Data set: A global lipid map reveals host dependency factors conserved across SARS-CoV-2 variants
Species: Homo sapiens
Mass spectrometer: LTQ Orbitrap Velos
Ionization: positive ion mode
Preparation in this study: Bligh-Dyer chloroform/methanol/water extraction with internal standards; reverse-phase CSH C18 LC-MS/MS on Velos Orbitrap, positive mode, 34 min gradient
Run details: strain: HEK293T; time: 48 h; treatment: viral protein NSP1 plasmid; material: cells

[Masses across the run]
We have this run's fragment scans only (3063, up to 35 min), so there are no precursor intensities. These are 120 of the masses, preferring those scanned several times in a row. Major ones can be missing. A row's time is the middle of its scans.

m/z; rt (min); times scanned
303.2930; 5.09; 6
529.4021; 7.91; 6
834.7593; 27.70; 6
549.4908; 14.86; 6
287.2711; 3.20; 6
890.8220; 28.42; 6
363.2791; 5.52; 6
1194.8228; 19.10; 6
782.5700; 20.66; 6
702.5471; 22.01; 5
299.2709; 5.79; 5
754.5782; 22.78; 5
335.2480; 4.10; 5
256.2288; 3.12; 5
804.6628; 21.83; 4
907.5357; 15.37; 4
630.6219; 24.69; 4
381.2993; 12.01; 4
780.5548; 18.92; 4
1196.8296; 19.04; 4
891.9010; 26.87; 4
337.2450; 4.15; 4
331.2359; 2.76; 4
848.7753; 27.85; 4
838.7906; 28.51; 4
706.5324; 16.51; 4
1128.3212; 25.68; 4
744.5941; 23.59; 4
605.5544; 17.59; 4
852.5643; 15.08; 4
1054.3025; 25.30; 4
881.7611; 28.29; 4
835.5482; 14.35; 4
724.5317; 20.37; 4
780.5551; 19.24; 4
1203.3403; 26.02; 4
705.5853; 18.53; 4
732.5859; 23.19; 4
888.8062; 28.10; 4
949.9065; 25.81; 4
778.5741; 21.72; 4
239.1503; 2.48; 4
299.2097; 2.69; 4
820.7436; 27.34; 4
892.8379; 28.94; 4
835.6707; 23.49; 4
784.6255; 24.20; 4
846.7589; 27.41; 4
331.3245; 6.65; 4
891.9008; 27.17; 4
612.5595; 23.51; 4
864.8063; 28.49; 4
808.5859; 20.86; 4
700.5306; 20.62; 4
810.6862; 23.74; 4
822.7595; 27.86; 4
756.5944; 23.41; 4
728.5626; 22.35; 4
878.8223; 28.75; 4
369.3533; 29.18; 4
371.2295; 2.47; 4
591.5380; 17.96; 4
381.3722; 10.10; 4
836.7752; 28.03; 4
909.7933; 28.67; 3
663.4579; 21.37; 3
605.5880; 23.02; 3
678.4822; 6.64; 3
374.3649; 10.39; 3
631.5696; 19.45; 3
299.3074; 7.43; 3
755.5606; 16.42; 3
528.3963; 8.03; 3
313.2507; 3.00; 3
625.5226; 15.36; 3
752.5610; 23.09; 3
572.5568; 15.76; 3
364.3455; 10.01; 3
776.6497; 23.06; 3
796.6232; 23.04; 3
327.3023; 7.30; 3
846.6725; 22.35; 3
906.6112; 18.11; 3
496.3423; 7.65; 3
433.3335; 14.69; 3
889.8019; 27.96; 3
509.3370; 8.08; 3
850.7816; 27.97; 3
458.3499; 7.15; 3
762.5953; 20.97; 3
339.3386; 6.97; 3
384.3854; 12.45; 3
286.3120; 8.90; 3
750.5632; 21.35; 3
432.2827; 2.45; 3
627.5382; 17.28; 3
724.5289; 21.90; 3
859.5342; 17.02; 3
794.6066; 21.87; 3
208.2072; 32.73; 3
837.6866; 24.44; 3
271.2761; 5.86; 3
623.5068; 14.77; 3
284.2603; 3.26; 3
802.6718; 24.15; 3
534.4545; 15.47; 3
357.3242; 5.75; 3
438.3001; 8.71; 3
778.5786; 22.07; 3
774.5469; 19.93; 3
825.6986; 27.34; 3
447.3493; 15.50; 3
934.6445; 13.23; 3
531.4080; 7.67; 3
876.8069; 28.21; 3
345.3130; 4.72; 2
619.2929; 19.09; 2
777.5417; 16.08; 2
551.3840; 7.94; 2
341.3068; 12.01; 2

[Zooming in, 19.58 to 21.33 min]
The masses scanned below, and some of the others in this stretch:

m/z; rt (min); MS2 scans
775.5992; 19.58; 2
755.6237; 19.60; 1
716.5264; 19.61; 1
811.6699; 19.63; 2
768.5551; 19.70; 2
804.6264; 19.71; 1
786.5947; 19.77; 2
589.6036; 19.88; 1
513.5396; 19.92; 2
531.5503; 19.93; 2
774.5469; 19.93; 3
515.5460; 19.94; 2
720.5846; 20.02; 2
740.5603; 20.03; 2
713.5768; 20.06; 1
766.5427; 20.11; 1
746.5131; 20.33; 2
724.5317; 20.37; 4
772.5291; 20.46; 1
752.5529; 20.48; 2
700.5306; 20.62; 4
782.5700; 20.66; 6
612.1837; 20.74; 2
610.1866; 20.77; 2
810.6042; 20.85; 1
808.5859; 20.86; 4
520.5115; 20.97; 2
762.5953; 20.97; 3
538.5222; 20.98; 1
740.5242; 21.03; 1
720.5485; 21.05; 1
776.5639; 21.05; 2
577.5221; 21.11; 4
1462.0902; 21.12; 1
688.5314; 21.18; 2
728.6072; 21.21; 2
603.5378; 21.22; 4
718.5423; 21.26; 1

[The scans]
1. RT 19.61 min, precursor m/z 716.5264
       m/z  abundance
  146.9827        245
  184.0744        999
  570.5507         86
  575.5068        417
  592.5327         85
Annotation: The ion is C39H75NO8P+. Confidence 1.00.
Fragment ions:
- 184.0744 = C5H15NO4P+
- 570.5507 = C35H72NO4+ loss of C4H3O4P
- 575.5068 = C37H67O4+ loss of C2H8NO4P
- 592.5327 = C37H70NO4+ loss of C2H5O4P

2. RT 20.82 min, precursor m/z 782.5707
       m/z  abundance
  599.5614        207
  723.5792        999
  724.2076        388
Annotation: Tentative composition C42H82NNaO8P+.

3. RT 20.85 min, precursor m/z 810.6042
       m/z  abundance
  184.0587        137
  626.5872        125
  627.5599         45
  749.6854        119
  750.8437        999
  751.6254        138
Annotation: Tentative composition C46H85NO8P+. A better scan would help confirm this. Much of the strong signal is not assigned to this ion.

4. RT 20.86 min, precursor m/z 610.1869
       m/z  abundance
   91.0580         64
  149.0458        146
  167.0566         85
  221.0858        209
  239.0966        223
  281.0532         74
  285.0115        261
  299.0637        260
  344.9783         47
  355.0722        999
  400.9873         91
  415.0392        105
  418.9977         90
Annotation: Likely siloxane background ion. Confidence 0.95.

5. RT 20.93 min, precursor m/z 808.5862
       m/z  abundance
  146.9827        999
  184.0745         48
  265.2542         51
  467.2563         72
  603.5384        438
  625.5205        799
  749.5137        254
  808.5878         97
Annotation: C44H84NNaO8P+; most likely C44H84NO8P as [M+Na]+. No structure assigned. Confidence 0.70.
Fragment ions:
- 146.9827 = C2H5NaO4P+
- 265.2542 = C18H33O+
- 467.2563 = C23H41NaO6P+
- 603.5384 = C39H71O4+
- 749.5137 = C41H75NaO8P+ loss of C3H9N
- 808.5878 = C44H84NNaO8P+ precursor

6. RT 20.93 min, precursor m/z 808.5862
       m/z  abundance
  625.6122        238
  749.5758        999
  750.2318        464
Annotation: Tentative composition C44H84NNaO8P+. A better scan would help confirm this. Confidence 0.75.

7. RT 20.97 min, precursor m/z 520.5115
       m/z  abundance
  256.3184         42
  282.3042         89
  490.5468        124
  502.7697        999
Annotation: Likely inorganic or metal-containing ion. A better scan would help confirm this. Confidence 0.78.

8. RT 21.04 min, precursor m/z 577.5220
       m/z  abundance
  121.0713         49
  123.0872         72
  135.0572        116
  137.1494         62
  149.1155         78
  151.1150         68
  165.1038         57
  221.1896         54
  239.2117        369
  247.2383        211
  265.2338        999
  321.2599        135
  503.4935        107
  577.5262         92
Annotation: The ion is C37H69O4+. A better scan would help confirm this. Much of the strong signal is not assigned to this ion.

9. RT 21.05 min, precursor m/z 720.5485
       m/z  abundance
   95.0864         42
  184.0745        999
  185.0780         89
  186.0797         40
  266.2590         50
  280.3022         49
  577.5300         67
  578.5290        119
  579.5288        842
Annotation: Tentative composition C39H77NO8P+. What was isolated is the M+2 isotope of that ion. Confidence 0.51.

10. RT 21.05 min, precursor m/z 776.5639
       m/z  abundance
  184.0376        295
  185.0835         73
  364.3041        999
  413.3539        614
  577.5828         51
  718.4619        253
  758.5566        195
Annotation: Tentative composition C45H79NO7P+. A better scan would help confirm this.

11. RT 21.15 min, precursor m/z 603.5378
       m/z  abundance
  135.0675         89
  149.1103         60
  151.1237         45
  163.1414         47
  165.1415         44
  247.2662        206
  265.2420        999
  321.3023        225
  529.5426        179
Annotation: Tentative composition C39H71O4+. A better scan would help confirm this. Much of the strong signal is not assigned to this ion.

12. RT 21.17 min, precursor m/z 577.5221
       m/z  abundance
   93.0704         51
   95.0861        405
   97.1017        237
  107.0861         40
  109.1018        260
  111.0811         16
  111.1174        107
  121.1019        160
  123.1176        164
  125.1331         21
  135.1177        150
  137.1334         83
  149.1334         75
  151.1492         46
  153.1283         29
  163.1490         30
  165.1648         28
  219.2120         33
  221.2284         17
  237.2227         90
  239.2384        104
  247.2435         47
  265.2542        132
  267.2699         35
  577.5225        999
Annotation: The ion is C37H69O4+. Confidence 1.00.
Fragment ions:
- 93.0704 = C7H9+
- 95.0861 = C7H11+
- 97.1017 = C7H13+
- 107.0861 = C8H11+
- 109.1018 = C8H13+
- 111.0811 = C7H11O+
- 111.1174 = C8H15+
- 121.1019 = C9H13+
- 123.1176 = C9H15+
- 125.1331 = C9H17+
- 135.1177 = C10H15+
- 137.1334 = C10H17+
- 149.1334 = C11H17+
- 151.1492 = C11H19+
- 153.1283 = C10H17O+
- 163.1490 = C12H19+
- 165.1648 = C12H21+
- 219.2120 = C16H27+
- 221.2284 = C16H29+
- 237.2227 = C16H29O+
- 239.2384 = C16H31O+
- 247.2435 = C18H31+
- 265.2542 = C18H33O+
- 267.2699 = C18H35O+
- 577.5225 = C37H69O4+ precursor

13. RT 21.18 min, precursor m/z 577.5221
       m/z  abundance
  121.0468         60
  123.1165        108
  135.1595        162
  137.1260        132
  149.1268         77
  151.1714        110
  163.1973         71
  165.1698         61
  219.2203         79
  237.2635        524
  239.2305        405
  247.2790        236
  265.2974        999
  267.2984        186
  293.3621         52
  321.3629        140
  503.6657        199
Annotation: The ion is C37H69O4+. A better scan would help confirm this. Much of the strong signal is not assigned to this ion.

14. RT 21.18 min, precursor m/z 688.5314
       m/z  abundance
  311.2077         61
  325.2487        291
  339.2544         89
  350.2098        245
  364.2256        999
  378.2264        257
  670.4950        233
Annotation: C38H75NO7P+; most likely C38H74NO7P as [M+H]+. No structure assigned. Confidence 0.93. Likely class: Glycerophospholipids. A better scan would help confirm this.
Fragment ions:
- 339.2544 = C20H35O4+
- 350.2098 = C16H33NO5P+
- 364.2256 = C17H35NO5P+
- 670.4950 = C38H71O7P+•

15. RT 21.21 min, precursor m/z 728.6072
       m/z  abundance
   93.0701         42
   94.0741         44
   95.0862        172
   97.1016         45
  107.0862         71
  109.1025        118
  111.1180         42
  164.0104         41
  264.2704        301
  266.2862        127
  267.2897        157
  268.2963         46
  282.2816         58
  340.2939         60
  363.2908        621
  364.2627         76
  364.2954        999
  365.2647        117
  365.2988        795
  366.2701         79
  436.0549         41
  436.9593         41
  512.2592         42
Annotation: HexCer 18:1;O2/18:0, C42H81NO8, [M+H]+; hexosylceramide by its class-specific fragments.
Fragment ions:
- 93.0701 = C7H9+
- 95.0862 = C7H11+
- 97.1016 = C7H13+
- 107.0862 = C8H11+
- 109.1025 = C8H13+
- 111.1180 = C8H15+
- 264.2704 = C18H34N+
- 266.2862 = C18H36N+
- 282.2816 = C18H36NO+
- 363.2908 = C23H39O3+

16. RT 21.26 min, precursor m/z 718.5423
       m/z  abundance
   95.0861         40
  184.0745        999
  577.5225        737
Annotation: The ion is C39H77NO8P+. Confidence 1.00.
Fragment ions:
- 95.0861 = C7H11+
- 184.0745 = C5H15NO4P+
- 577.5225 = C37H69O4+ loss of C2H8NO4P

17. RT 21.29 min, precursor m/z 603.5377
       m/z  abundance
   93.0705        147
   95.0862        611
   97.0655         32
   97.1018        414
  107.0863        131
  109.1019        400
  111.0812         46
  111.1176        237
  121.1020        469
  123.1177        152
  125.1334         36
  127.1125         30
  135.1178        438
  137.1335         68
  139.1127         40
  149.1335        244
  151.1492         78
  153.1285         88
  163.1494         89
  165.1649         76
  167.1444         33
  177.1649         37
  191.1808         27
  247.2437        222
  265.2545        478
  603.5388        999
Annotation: The ion is C39H71O4+. Confidence 1.00.
Fragment ions:
- 93.0705 = C7H9+
- 95.0862 = C7H11+
- 97.0655 = C6H9O+
- 97.1018 = C7H13+
- 107.0863 = C8H11+
- 109.1019 = C8H13+
- 111.0812 = C7H11O+
- 111.1176 = C8H15+
- 121.1020 = C9H13+
- 123.1177 = C9H15+
- 125.1334 = C9H17+
- 127.1125 = C8H15O+
- 135.1178 = C10H15+
- 137.1335 = C10H17+
- 139.1127 = C9H15O+
- 149.1335 = C11H17+
- 151.1492 = C11H19+
- 153.1285 = C10H17O+
- 163.1494 = C12H19+
- 165.1649 = C12H21+
- 167.1444 = C11H19O+
- 177.1649 = C13H21+
- 191.1808 = C14H23+
- 247.2437 = C18H31+
- 265.2545 = C18H33O+
- 603.5388 = C39H71O4+ precursor

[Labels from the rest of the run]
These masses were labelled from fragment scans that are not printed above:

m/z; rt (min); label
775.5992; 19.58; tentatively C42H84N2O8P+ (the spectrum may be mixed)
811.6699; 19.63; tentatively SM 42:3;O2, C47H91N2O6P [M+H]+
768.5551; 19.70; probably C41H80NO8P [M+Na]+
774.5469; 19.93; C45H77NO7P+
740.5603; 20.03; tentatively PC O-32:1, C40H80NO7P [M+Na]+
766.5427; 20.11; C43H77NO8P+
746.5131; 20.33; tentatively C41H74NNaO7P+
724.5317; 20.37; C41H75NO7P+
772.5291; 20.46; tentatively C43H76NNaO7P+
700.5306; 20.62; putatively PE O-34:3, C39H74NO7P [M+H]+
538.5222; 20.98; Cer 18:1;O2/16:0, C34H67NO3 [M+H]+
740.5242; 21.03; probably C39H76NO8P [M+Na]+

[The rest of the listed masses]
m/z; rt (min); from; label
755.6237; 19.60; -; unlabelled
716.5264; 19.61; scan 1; C39H75NO8P+
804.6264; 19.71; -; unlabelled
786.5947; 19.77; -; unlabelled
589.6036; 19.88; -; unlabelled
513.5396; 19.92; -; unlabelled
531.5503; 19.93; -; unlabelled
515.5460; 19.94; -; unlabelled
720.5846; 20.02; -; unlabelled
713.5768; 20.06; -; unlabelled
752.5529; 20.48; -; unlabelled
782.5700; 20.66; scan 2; tentatively C42H82NNaO8P+
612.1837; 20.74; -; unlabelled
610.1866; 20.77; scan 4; probably a siloxane background ion
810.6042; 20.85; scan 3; tentatively C46H85NO8P+ (the spectrum may be mixed)
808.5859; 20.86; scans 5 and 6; probably C44H84NO8P [M+Na]+
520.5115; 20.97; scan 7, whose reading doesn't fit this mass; unlabelled
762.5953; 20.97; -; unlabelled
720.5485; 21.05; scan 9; perhaps an isotope peak of C39H77NO8P+
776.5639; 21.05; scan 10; tentatively C45H79NO7P+
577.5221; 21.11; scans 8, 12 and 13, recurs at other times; probably C37H69O4+ (the spectrum may be mixed) (perhaps background, or a peak's tail)
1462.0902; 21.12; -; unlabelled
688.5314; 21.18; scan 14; probably C38H74NO7P [M+H]+
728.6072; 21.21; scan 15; HexCer 18:1;O2/18:0, C42H81NO8 [M+H]+
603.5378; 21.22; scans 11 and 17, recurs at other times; tentatively C39H71O4+ (the spectrum may be mixed) (perhaps background, or a peak's tail)
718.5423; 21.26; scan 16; C39H77NO8P+